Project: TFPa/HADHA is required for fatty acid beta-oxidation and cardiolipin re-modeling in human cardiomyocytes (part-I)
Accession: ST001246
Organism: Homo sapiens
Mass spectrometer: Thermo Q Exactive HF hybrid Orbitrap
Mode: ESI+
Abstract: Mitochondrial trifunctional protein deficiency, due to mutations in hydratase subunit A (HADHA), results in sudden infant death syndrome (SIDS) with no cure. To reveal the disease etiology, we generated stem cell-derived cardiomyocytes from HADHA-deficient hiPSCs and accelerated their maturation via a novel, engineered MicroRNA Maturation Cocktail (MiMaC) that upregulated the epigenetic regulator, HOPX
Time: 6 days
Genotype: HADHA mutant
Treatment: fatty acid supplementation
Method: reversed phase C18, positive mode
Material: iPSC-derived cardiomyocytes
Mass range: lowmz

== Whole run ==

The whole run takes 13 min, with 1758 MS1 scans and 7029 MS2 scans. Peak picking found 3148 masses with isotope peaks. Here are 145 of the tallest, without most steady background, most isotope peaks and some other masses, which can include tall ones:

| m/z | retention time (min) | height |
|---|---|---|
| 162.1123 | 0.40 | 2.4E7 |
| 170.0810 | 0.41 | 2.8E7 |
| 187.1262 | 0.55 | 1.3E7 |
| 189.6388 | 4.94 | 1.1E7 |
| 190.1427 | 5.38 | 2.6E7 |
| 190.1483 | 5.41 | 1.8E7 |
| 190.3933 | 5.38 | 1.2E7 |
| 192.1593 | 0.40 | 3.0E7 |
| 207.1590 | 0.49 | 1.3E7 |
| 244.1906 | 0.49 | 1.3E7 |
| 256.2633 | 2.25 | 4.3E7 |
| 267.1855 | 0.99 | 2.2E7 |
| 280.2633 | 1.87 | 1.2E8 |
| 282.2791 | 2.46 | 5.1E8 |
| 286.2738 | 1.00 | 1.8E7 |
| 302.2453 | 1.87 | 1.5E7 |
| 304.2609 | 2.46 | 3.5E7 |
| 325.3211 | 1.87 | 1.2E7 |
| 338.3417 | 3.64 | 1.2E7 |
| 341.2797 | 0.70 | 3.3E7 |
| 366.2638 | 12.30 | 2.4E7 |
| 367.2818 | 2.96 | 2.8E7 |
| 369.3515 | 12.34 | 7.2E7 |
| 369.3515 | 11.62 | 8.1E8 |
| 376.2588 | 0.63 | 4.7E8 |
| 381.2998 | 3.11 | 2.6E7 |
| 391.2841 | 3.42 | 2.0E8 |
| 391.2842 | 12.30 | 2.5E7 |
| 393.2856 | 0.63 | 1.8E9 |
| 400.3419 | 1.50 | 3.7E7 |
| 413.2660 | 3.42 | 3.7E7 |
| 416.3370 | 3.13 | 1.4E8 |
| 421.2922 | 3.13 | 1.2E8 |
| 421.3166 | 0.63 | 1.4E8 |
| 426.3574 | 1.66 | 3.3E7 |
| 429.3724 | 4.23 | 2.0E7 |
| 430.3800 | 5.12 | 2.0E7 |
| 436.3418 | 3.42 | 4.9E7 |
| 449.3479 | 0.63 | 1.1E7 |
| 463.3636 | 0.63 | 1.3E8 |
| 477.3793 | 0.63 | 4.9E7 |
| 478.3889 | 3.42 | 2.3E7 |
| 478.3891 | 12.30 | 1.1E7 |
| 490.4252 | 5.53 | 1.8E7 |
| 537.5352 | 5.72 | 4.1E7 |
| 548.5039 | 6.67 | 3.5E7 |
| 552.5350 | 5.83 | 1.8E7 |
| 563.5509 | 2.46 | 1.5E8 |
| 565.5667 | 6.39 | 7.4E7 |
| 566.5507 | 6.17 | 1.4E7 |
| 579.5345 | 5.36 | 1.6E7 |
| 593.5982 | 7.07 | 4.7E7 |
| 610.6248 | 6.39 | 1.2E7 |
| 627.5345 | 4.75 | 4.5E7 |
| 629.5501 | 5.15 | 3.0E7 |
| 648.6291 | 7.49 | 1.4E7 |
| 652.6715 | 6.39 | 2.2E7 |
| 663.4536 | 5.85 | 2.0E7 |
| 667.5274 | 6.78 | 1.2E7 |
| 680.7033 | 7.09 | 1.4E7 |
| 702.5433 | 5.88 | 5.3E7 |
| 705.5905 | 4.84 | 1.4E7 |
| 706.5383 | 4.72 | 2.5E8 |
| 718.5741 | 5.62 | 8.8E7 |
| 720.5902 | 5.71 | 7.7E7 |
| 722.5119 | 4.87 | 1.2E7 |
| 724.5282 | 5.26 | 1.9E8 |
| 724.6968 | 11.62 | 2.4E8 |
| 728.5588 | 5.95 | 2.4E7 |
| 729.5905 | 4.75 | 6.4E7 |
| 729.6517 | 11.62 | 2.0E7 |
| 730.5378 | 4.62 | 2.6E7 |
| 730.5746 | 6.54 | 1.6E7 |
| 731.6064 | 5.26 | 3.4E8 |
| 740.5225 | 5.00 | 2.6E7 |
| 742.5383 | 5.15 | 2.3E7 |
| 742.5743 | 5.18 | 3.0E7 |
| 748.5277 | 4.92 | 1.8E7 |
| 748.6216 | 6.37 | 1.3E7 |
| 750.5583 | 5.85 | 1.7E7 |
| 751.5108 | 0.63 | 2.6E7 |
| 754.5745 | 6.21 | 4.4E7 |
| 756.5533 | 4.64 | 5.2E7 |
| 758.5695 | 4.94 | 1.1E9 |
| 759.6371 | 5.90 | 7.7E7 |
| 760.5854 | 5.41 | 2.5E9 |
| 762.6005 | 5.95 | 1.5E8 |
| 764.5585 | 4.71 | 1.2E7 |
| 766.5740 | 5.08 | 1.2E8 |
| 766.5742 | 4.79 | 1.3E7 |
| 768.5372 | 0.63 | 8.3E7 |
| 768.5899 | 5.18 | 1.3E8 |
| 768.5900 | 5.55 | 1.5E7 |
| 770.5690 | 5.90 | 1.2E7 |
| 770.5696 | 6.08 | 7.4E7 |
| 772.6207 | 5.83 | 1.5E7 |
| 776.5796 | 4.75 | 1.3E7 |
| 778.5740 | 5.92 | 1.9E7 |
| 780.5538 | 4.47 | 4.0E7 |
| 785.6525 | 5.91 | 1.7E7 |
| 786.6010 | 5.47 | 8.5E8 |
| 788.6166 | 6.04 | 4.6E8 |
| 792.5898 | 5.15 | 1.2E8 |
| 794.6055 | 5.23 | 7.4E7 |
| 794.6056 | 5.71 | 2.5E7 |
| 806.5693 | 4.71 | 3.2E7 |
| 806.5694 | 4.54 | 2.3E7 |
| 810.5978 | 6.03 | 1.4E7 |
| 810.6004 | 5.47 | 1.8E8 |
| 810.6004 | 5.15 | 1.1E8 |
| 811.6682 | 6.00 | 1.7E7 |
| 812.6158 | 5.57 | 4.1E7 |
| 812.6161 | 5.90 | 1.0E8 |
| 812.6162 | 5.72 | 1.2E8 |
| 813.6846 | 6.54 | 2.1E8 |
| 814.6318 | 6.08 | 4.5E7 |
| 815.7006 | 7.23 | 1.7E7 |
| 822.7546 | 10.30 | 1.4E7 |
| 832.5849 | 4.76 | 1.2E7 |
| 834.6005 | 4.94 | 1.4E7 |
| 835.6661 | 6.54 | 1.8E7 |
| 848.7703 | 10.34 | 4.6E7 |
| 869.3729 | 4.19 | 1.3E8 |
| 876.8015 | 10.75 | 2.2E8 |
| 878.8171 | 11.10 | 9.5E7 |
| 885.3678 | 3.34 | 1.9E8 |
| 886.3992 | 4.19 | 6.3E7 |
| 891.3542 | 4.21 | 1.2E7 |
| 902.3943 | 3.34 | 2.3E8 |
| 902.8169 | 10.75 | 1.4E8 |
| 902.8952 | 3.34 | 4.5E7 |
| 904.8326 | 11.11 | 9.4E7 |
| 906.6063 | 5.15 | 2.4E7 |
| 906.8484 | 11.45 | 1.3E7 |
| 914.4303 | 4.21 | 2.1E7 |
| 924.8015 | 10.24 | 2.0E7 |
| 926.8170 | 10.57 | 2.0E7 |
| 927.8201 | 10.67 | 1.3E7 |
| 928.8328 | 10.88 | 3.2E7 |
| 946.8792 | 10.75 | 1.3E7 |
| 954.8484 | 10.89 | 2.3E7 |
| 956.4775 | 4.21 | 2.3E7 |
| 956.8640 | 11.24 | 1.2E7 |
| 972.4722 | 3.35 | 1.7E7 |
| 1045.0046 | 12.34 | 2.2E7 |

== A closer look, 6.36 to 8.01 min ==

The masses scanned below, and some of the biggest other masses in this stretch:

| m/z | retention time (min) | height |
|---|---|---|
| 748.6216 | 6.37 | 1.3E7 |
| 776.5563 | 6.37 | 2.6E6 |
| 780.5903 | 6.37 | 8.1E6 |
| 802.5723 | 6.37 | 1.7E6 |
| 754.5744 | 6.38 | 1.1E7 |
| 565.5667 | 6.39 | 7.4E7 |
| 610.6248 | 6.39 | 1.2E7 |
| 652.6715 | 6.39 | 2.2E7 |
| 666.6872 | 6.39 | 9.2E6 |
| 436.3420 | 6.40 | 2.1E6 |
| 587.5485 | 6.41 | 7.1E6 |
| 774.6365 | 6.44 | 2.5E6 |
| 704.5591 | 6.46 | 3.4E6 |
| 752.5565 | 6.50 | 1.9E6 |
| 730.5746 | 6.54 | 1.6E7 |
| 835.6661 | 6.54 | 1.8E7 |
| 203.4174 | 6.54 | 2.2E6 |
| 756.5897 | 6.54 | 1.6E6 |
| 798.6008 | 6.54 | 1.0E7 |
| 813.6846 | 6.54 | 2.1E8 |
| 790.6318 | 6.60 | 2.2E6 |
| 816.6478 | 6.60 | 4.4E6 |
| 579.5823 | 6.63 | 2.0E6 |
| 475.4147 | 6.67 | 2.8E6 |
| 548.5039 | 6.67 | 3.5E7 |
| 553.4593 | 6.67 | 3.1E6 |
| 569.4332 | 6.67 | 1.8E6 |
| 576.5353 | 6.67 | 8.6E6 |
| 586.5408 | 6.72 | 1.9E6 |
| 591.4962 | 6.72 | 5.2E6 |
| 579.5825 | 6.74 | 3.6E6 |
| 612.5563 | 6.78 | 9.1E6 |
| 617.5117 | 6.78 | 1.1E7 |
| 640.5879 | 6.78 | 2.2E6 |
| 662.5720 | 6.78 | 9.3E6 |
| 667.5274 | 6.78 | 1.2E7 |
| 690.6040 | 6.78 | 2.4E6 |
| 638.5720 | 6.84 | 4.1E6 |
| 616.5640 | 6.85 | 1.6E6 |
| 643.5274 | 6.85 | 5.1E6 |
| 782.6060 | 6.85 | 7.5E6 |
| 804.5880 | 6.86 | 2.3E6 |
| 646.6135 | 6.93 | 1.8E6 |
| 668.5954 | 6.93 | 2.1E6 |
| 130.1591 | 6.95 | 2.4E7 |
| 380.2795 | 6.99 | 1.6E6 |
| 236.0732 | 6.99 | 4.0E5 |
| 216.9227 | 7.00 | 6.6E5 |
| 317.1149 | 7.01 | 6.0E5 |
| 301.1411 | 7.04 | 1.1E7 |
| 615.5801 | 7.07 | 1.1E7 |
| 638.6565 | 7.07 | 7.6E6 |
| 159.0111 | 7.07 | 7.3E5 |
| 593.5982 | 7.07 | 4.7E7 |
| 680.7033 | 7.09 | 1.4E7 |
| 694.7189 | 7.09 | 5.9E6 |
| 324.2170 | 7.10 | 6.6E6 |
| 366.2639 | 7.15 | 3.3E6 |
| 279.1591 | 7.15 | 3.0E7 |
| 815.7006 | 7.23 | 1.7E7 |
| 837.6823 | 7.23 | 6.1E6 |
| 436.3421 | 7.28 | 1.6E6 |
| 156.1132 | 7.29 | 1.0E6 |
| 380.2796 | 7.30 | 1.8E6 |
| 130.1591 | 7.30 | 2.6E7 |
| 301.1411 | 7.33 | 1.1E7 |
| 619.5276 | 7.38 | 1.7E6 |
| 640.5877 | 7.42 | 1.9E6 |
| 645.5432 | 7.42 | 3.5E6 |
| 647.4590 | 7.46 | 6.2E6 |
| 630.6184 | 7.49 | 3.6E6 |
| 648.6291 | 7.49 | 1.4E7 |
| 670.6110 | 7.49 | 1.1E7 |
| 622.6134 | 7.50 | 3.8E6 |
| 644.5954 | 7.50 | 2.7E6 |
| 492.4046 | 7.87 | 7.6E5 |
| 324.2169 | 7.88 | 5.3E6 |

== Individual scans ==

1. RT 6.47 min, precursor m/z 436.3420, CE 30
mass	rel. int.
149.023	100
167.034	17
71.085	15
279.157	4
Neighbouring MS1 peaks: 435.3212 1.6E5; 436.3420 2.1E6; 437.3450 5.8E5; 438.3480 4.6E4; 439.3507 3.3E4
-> Ion C26H46NO4+, likely [M+NH4]+ of C26H42O4; structure open. Class: Benzene and substituted derivatives.
Fragment ions: 71.085 C5H11+; 149.023 C8H5O3+; 167.034 C8H7O4+
Chance of each structure for C26H42O4 [M+NH4]+: Dinonyl phthalate, CCCCCCCCCOC(=O)c1ccccc1C(=O)OCCCCCCCCC (11%); Octyl decyl phthalate, CCCCCCCCCCOC(=O)c1ccccc1C(=O)OCCCCCCCC (5%); 1-O-heptyl 2-O-undecyl benzene-1,2-dicarboxylate, CCCCCCCCCCCOC(=O)c1ccccc1C(=O)OCCCCCCC (4%); bis(2-ethylheptyl) benzene-1,2-dicarboxylate, CCCCCC(CC)COC(=O)c1ccccc1C(=O)OCC(CC)CCCCC (3%); something else (77%)

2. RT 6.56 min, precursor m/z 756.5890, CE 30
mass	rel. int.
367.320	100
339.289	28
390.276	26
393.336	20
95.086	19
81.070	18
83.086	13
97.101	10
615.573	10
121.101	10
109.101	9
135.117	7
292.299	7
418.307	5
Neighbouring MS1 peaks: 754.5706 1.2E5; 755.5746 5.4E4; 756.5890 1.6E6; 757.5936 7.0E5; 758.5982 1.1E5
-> Ion C43H83NO7P+, likely [M+H]+ of C43H82NO7P; structure open. Class: Glycerophospholipids.
Fragment ions: 81.070 C6H9+; 83.086 C6H11+; 95.086 C7H11+; 97.101 C7H13+; 109.101 C8H13+; 121.101 C9H13+; 135.117 C10H15+; 292.299 C20H38N+; 339.289 C21H39O3+; 367.320 C23H43O3+; 390.276 C20H41NO4P+; 393.336 C25H45O3+; 418.307 C22H45NO4P+

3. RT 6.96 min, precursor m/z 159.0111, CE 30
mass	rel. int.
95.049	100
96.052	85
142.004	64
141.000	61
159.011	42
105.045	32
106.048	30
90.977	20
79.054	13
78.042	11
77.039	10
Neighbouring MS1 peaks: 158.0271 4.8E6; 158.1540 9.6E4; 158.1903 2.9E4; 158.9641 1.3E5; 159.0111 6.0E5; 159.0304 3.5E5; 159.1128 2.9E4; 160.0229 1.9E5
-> Benzenesulfonic acid, O=S(=O)(O)c1ccccc1; C6H6O3S, [M+H]+. No standard was run. Much of the strong signal is not assigned to this ion.

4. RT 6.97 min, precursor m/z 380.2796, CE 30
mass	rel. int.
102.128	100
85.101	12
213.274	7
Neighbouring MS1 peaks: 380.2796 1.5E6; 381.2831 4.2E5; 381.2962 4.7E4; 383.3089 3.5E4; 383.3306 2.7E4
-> Tentative composition C22H38NO4+.
Fragment ions: 85.101 C6H13+; 102.128 C6H16N+

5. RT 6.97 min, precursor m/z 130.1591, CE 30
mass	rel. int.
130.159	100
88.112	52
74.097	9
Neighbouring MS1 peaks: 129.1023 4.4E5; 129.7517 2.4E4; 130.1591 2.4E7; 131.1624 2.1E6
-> Ion formula C8H20N+; adduct and structure open. Class: Organonitrogen compounds.
Fragment ions: 74.097 C4H12N+ (loss of C4H8); 88.112 C5H14N+ (loss of C3H6); 130.159 C8H20N+ precursor

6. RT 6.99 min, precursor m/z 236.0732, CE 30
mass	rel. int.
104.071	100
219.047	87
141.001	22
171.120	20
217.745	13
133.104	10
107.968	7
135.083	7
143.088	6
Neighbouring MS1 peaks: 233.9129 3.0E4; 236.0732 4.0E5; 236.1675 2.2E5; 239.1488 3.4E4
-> Precursor loses NH3 to 219.047. Small ions: 104.071 C4H10NO2+. No confident formula. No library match.

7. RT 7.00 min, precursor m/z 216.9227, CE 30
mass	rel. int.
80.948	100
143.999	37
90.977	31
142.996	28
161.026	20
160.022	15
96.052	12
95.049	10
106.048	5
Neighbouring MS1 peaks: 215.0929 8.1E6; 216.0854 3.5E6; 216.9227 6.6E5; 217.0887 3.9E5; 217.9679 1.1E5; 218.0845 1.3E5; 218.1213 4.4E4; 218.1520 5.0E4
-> Probably not a sample metabolite as such: salt cluster ion, C2O2ClF3Na3+.

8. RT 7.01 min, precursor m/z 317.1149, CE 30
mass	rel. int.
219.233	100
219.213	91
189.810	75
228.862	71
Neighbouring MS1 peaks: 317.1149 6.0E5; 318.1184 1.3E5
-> Ion formula C16H22KO4+; adduct and structure open. Another ion of the same compound would help confirm this. Much of the strong signal is not assigned to this ion.

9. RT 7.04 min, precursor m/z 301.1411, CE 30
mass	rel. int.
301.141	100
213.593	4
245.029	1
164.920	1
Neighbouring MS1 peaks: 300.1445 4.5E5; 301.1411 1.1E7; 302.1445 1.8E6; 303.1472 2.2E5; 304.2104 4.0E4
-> Ion formula C16H22NaO4+; adduct and structure open. Another ion of the same compound would help confirm this.

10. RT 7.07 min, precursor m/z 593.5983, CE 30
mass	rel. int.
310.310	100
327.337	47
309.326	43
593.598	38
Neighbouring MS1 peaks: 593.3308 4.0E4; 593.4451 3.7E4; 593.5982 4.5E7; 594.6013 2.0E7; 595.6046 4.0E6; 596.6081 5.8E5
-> Likely CCCCCCCCCCCCCCCCCC(=O)NCCNC(=O)CCCCCCCCCCCCCCCCC or a close isomer (C38H76N2O2, [M+H]+). Class: Fatty Acyls.
Fragment ions: 309.326 C20H41N2+; 310.310 C20H40NO+; 327.337 C20H43N2O+; 593.598 C38H77N2O2+ precursor

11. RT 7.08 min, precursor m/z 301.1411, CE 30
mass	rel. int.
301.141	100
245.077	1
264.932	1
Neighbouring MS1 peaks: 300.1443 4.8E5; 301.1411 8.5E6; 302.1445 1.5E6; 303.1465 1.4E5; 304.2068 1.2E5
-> Tentatively Dibutyl phthalate, CCCCOC(=O)c1ccccc1C(=O)OCCCC or a related isomer (C16H22O4, [M+Na]+). Class: Benzene and substituted derivatives. Another ion of the same compound would help confirm this.
Fragment ions: 245.077 C12H14NaO4+ (loss of C4H8); 301.141 C16H22NaO4+ precursor

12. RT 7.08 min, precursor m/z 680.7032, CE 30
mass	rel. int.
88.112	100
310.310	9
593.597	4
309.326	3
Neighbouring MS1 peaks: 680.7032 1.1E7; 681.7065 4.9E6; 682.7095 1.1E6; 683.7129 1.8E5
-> Candidate ion formulas, none certain: C43H90N3O2+, score 0.58. If C43H90N3O2+: peaks explained: 593.597 C38H77N2O2+, 310.310 C20H40NO+, 88.112 C5H14N+. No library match.

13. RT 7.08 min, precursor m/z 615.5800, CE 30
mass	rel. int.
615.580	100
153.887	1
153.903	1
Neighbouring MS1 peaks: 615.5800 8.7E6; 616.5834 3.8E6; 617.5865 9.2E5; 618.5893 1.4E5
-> Elutes with scan 10, and the two masses fit one molecule, C38H76N2O2, as [M+H]+ there and [M+Na]+ here. So this ion is probably C38H76N2NaO2+.

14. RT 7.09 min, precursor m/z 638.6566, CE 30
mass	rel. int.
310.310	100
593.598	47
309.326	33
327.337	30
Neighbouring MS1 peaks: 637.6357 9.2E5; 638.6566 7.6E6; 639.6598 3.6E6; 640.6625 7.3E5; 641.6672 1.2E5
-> Precursor loses C2H7N to 593.598. Candidate ion formulas, none certain: C40H84N3O2+, score 0.28. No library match.

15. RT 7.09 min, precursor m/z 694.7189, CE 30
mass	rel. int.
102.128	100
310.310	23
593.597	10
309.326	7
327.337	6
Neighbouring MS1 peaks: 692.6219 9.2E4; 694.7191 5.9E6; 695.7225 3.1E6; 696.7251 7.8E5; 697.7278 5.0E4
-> Candidate ion formulas, none certain: C44H92N3O2+, score 0.63. If C44H92N3O2+: assigned product ions: 593.597 C38H77N2O2+, 327.337 C20H43N2O+, 310.310 C20H40NO+, 309.326 C20H41N2+, 102.128 C6H16N+. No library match.

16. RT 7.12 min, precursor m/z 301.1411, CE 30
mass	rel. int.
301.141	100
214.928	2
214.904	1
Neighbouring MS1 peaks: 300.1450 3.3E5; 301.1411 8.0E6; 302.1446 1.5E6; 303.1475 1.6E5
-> Ion formula C16H22NaO4+; adduct and structure open. Another ion of the same compound would help confirm this.

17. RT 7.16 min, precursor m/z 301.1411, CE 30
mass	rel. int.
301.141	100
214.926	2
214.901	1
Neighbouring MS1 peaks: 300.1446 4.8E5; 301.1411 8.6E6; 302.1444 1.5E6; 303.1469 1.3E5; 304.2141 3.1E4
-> Ion formula C16H22NaO4+; adduct and structure open. Another ion of the same compound would help confirm this.

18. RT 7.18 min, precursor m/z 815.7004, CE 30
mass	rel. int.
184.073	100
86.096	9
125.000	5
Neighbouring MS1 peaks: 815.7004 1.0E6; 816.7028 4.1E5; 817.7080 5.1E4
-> [M+H]+ of SM 42:1;O2, C47H95N2O6P.
Fragment ions: 86.096 C5H12N+; 125.000 C2H6O4P+; 184.073 C5H15NO4P+

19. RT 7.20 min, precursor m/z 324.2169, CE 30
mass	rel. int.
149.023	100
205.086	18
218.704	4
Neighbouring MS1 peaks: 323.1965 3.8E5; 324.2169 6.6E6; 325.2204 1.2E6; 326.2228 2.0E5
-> Likely Dipentyl phthalate, CCCCCOC(=O)c1ccccc1C(=O)OCCCCC or a close isomer (C18H26O4, [M+NH4]+). Class: Benzene and substituted derivatives.
Fragment ions: 149.023 C8H5O3+

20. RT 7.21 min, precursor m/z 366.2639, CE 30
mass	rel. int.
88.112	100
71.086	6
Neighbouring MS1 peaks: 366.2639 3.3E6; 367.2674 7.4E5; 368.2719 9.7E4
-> Tentative composition C21H36NO4+.
Fragment ions: 71.086 C5H11+; 88.112 C5H14N+

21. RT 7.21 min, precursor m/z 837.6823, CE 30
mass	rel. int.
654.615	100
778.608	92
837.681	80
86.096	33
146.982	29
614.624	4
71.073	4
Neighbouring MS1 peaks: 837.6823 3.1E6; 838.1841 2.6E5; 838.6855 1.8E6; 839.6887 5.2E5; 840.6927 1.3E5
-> Appears at about the same time as scan 18, and the two masses fit one molecule, C47H95N2O6P, as [M+H]+ there and [M+Na]+ here. Likely the lipid SM 42:1;O2 (C47H95N2O6P, [M+Na]+).
Fragment ions: 86.096 C5H12N+; 146.982 C2H5NaO4P+; 654.615 C42H81NNaO2+; 778.608 C44H86NNaO6P+ (loss of C3H9N); 837.681 C47H95N2NaO6P+ precursor

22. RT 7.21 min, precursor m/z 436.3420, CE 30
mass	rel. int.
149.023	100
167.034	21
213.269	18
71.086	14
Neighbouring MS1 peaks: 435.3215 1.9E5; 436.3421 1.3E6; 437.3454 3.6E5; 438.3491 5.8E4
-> Ion C26H46NO4+, likely [M+NH4]+ of C26H42O4; structure open. Class: Benzene and substituted derivatives.
Fragment ions: 71.086 C5H11+; 149.023 C8H5O3+; 167.034 C8H7O4+
Chance of each structure for C26H42O4 [M+NH4]+: Dinonyl phthalate, CCCCCCCCCOC(=O)c1ccccc1C(=O)OCCCCCCCCC (11%); Octyl decyl phthalate, CCCCCCCCCCOC(=O)c1ccccc1C(=O)OCCCCCCCC (5%); 1-O-heptyl 2-O-undecyl benzene-1,2-dicarboxylate, CCCCCCCCCCCOC(=O)c1ccccc1C(=O)OCCCCCCC (4%); bis(2-ethylheptyl) benzene-1,2-dicarboxylate, CCCCCC(CC)COC(=O)c1ccccc1C(=O)OCC(CC)CCCCC (3%); something else (77%)

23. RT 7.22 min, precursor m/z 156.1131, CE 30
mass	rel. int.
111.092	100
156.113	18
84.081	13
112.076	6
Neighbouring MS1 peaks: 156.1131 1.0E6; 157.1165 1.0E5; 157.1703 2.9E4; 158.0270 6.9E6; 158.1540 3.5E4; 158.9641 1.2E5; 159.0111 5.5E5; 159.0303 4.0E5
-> Ion C7H14N3O+, likely [M+H]+ of C7H13N3O; structure open. Class: Carboxylic acids and derivatives.
Fragment ions: 84.081 C5H10N+ (loss of C2H4N2O); 111.092 C6H11N2+ (loss of CH3NO); 112.076 C6H10NO+ (loss of CH4N2); 156.113 C7H14N3O+ precursor

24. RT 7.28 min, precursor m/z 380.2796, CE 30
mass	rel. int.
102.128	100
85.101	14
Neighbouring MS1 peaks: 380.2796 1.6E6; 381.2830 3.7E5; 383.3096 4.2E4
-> Tentative composition C22H38NO4+.
Fragment ions: 85.101 C6H13+; 102.128 C6H16N+

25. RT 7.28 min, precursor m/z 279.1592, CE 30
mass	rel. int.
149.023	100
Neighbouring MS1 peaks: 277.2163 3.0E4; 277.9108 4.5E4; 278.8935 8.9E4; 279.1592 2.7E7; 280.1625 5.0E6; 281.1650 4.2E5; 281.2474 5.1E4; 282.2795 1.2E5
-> Tentatively Dibutyl phthalate, CCCCOC(=O)c1ccccc1C(=O)OCCCC or a related isomer (C16H22O4, [M+H]+). Class: Benzene and substituted derivatives.
Fragment ions: 149.023 C8H5O3+
Chance of each structure for C16H22O4 [M+H]+: Dibutyl phthalate, CCCCOC(=O)c1ccccc1C(=O)OCCCC (44%); Diisobutyl phthalate, CC(C)COC(=O)c1ccccc1C(=O)OCC(C)C (6%); Octyl hydrogen phthalate, CCCCCCCCOC(=O)c1ccccc1C(=O)O (5%); something else (45%)

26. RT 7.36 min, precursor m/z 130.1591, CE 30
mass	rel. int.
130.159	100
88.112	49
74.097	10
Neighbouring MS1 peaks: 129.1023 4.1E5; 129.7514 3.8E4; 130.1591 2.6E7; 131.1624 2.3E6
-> Ion formula C8H20N+; adduct and structure open. Class: Organonitrogen compounds.
Fragment ions: 74.097 C4H12N+ (loss of C4H8); 88.112 C5H14N+ (loss of C3H6); 130.159 C8H20N+ precursor

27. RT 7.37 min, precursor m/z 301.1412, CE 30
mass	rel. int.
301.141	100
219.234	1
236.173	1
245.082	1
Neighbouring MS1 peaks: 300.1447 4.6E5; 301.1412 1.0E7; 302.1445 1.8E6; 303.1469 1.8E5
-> Ion formula C16H22NaO4+; adduct and structure open. Another ion of the same compound would help confirm this.

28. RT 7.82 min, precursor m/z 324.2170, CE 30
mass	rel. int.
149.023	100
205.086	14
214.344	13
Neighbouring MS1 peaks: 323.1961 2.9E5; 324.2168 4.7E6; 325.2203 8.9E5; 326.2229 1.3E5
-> Ion C18H30NO4+, likely [M+NH4]+ of C18H26O4; structure open. Class: Benzene and substituted derivatives.
Fragment ions: 149.023 C8H5O3+
Chance of each structure for C18H26O4 [M+NH4]+: 1-O-butyl 2-O-hexyl benzene-1,2-dicarboxylate, CCCCCCOC(=O)c1ccccc1C(=O)OCCCC (18%); something else (82%)

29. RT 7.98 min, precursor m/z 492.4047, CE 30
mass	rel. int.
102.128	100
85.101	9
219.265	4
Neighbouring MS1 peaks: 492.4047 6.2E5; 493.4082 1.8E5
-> Tentative composition C30H54NO4+.
Fragment ions: 85.101 C6H13+; 102.128 C6H16N+

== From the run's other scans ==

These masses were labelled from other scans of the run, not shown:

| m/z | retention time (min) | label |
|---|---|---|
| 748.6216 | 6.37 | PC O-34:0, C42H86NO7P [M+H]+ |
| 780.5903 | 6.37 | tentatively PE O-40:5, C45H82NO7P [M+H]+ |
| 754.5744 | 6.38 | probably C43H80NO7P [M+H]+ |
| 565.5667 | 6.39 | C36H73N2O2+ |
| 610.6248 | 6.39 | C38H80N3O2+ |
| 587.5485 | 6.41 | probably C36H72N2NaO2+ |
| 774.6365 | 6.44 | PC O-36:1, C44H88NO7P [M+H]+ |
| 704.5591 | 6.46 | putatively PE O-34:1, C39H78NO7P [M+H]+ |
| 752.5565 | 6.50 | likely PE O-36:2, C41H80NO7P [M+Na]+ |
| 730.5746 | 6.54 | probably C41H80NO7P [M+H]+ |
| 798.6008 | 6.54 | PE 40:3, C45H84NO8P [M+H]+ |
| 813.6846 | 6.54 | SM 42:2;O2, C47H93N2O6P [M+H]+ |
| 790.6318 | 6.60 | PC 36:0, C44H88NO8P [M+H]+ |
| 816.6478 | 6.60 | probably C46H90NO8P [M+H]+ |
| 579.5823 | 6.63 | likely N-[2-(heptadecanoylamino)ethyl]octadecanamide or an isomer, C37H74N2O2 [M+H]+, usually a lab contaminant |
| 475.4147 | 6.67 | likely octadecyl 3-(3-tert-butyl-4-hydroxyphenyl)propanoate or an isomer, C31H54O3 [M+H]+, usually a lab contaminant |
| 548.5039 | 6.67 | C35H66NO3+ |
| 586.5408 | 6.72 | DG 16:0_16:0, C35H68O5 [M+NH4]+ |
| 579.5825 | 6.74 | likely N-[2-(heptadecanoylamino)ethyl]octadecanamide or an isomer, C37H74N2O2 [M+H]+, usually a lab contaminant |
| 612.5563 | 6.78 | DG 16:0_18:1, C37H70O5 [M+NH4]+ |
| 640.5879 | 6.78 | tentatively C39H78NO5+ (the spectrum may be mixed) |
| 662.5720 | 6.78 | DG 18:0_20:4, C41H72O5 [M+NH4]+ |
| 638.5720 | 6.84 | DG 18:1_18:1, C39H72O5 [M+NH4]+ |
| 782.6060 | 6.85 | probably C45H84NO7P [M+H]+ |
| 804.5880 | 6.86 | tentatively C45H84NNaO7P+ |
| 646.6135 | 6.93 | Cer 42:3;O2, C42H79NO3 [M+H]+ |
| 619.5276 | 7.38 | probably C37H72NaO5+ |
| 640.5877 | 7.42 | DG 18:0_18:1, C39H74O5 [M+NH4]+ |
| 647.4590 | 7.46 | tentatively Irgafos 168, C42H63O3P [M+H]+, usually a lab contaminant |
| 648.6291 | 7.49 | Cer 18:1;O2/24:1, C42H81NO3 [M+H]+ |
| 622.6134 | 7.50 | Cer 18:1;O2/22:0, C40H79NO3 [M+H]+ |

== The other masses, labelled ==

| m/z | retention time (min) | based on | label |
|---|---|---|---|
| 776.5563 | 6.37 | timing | probably [M+Na]+ of the molecule that gives 754.5744 (C43H80NO7P) |
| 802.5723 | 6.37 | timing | probably [M+Na]+ of the molecule that gives 780.5903 (tentatively PE O-40:5) |
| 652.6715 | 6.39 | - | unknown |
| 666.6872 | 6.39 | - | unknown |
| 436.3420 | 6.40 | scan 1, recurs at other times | probably C26H42O4 [M+NH4]+ (perhaps background, or a peak's tail) |
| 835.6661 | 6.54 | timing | probably [M+Na]+ of the molecule that gives 813.6846 (SM 42:2;O2) |
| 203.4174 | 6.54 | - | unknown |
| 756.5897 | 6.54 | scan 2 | probably C43H82NO7P [M+H]+ |
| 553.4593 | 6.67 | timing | probably [M+Na]+ of the molecule that gives 548.5039 (C35H62O3) |
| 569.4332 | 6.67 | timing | probably [M+K]+ of the molecule that gives 548.5039 (C35H62O3) |
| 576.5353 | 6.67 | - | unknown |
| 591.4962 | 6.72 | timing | probably [M+Na]+ of the molecule that gives 586.5408 (DG 16:0_16:0) |
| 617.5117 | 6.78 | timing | probably [M+Na]+ of the molecule that gives 612.5563 (DG 16:0_18:1) |
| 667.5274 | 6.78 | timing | probably [M+Na]+ of the molecule that gives 662.5720 (DG 18:0_20:4) |
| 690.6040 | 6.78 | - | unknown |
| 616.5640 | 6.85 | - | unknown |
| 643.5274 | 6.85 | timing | probably [M+Na]+ of the molecule that gives 638.5720 (DG 18:1_18:1) |
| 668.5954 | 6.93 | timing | probably [M+Na]+ of the molecule that gives 646.6135 (Cer 42:3;O2) |
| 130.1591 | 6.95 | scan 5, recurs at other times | C8H20N+ (perhaps background, or a peak's tail) |
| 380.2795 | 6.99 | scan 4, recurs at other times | tentatively C22H38NO4+ (perhaps background, or a peak's tail) |
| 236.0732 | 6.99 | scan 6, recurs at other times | unknown (perhaps background, or a peak's tail) |
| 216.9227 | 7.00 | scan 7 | probably a salt cluster ion |
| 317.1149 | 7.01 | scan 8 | probably C16H22KO4+ (the spectrum may be mixed) |
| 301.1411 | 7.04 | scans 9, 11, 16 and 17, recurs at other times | tentatively Dibutyl phthalate or an isomer, C16H22O4 [M+Na]+, usually a lab contaminant (perhaps background, or a peak's tail) |
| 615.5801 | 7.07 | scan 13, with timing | probably [M+Na]+ of the molecule that gives 593.5982 (C38H76N2O2), usually a lab contaminant |
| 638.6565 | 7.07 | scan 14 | unknown |
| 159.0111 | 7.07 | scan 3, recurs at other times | likely Benzenesulfonic acid, C6H6O3S [M+H]+ (the spectrum may be mixed), usually a lab contaminant (perhaps background, or a peak's tail) |
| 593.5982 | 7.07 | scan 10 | likely CCCCCCCCCCCCCCCCCC(=O)NCCNC(=O)CCCCCCCCCCCCCCCCC or an isomer, C38H76N2O2 [M+H]+, usually a lab contaminant |
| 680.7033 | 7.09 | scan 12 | unknown |
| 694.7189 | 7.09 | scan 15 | unknown |
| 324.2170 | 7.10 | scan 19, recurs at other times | likely Dipentyl phthalate or an isomer, C18H26O4 [M+NH4]+, usually a lab contaminant (perhaps background, or a peak's tail) |
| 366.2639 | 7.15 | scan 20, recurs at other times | tentatively C21H36NO4+ (perhaps background, or a peak's tail) |
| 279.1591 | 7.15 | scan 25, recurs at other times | tentatively Dibutyl phthalate or an isomer, C16H22O4 [M+H]+, usually a lab contaminant (perhaps background, or a peak's tail) |
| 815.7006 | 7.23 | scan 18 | SM 42:1;O2, C47H95N2O6P [M+H]+ |
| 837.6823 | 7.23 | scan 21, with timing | probably [M+Na]+ of the molecule that gives 815.7006 (SM 42:1;O2) |
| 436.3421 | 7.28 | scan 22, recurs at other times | probably C26H42O4 [M+NH4]+ (perhaps background, or a peak's tail) |
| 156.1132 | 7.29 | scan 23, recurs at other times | probably C7H13N3O [M+H]+ (perhaps background, or a peak's tail) |
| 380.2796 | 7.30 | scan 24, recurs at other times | tentatively C22H38NO4+ (perhaps background, or a peak's tail) |
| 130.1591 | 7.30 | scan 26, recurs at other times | C8H20N+ (perhaps background, or a peak's tail) |
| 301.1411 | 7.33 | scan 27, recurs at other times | probably C16H22NaO4+ (perhaps background, or a peak's tail) |
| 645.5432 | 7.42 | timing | probably [M+Na]+ of the molecule that gives 640.5877 (DG 18:0_18:1) |
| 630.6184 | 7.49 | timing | probably [M+H-H2O]+ of the molecule that gives 648.6291 (Cer 18:1;O2/24:1) |
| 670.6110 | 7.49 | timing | probably [M+Na]+ of the molecule that gives 648.6291 (Cer 18:1;O2/24:1) |
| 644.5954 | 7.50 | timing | probably [M+Na]+ of the molecule that gives 622.6134 (Cer 18:1;O2/22:0) |
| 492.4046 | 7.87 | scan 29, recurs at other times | tentatively C30H54NO4+ (perhaps background, or a peak's tail) |
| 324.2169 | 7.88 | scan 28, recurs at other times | probably C18H26O4 [M+NH4]+ (perhaps background, or a peak's tail) |

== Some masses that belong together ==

- At 6.37 min, 2 masses probably come from one molecule, tentatively PE O-40:5 (C45H82NO7P): 780.5903 [M+H]+ and 802.5723 [M+Na]+.
- At 6.38 min, 2 masses probably come from one molecule, C43H80NO7P: 754.5744 [M+H]+ and 776.5563 [M+Na]+.
- At 6.54 min, 2 masses probably come from one molecule, SM 42:2;O2 (C47H93N2O6P): 813.6846 [M+H]+ and 835.6661 [M+Na]+.
- At 6.67 min, 3 masses probably come from one molecule, C35H62O3: 548.5039 [M+NH4]+, 553.4593 [M+Na]+ and 569.4332 [M+K]+.
- At 6.72 min, 2 masses probably come from one molecule, DG 16:0_16:0 (C35H68O5): 586.5408 [M+NH4]+ and 591.4962 [M+Na]+.
- At 6.78 min, 2 masses probably come from one molecule, DG 18:0_20:4 (C41H72O5): 662.5720 [M+NH4]+ and 667.5274 [M+Na]+.
- At 6.78 min, 2 masses probably come from one molecule, DG 16:0_18:1 (C37H70O5): 612.5563 [M+NH4]+ and 617.5117 [M+Na]+.
- At 6.84 min, 2 masses probably come from one molecule, DG 18:1_18:1 (C39H72O5): 638.5720 [M+NH4]+ and 643.5274 [M+Na]+.
- At 6.93 min, 2 masses probably come from one molecule, Cer 42:3;O2 (C42H79NO3): 646.6135 [M+H]+ and 668.5954 [M+Na]+.
- At 7.07 min, 2 masses probably come from one molecule, likely CCCCCCCCCCCCCCCCCC(=O)NCCNC(=O)CCCCCCCCCCCCCCCCC or an isomer (C38H76N2O2), usually a lab contaminant: 593.5982 [M+H]+ and 615.5801 [M+Na]+.
- At 7.23 min, 2 masses probably come from one molecule, SM 42:1;O2 (C47H95N2O6P): 815.7006 [M+H]+ and 837.6823 [M+Na]+.
- At 7.42 min, 2 masses probably come from one molecule, DG 18:0_18:1 (C39H74O5): 640.5877 [M+NH4]+ and 645.5432 [M+Na]+.
- At 7.49 min, 3 masses probably come from one molecule, Cer 18:1;O2/24:1 (C42H81NO3): 648.6291 [M+H]+, 670.6110 [M+Na]+ and 630.6184 [M+H-H2O]+.
- At 7.50 min, 2 masses probably come from one molecule, Cer 18:1;O2/22:0 (C40H79NO3): 622.6134 [M+H]+ and 644.5954 [M+Na]+.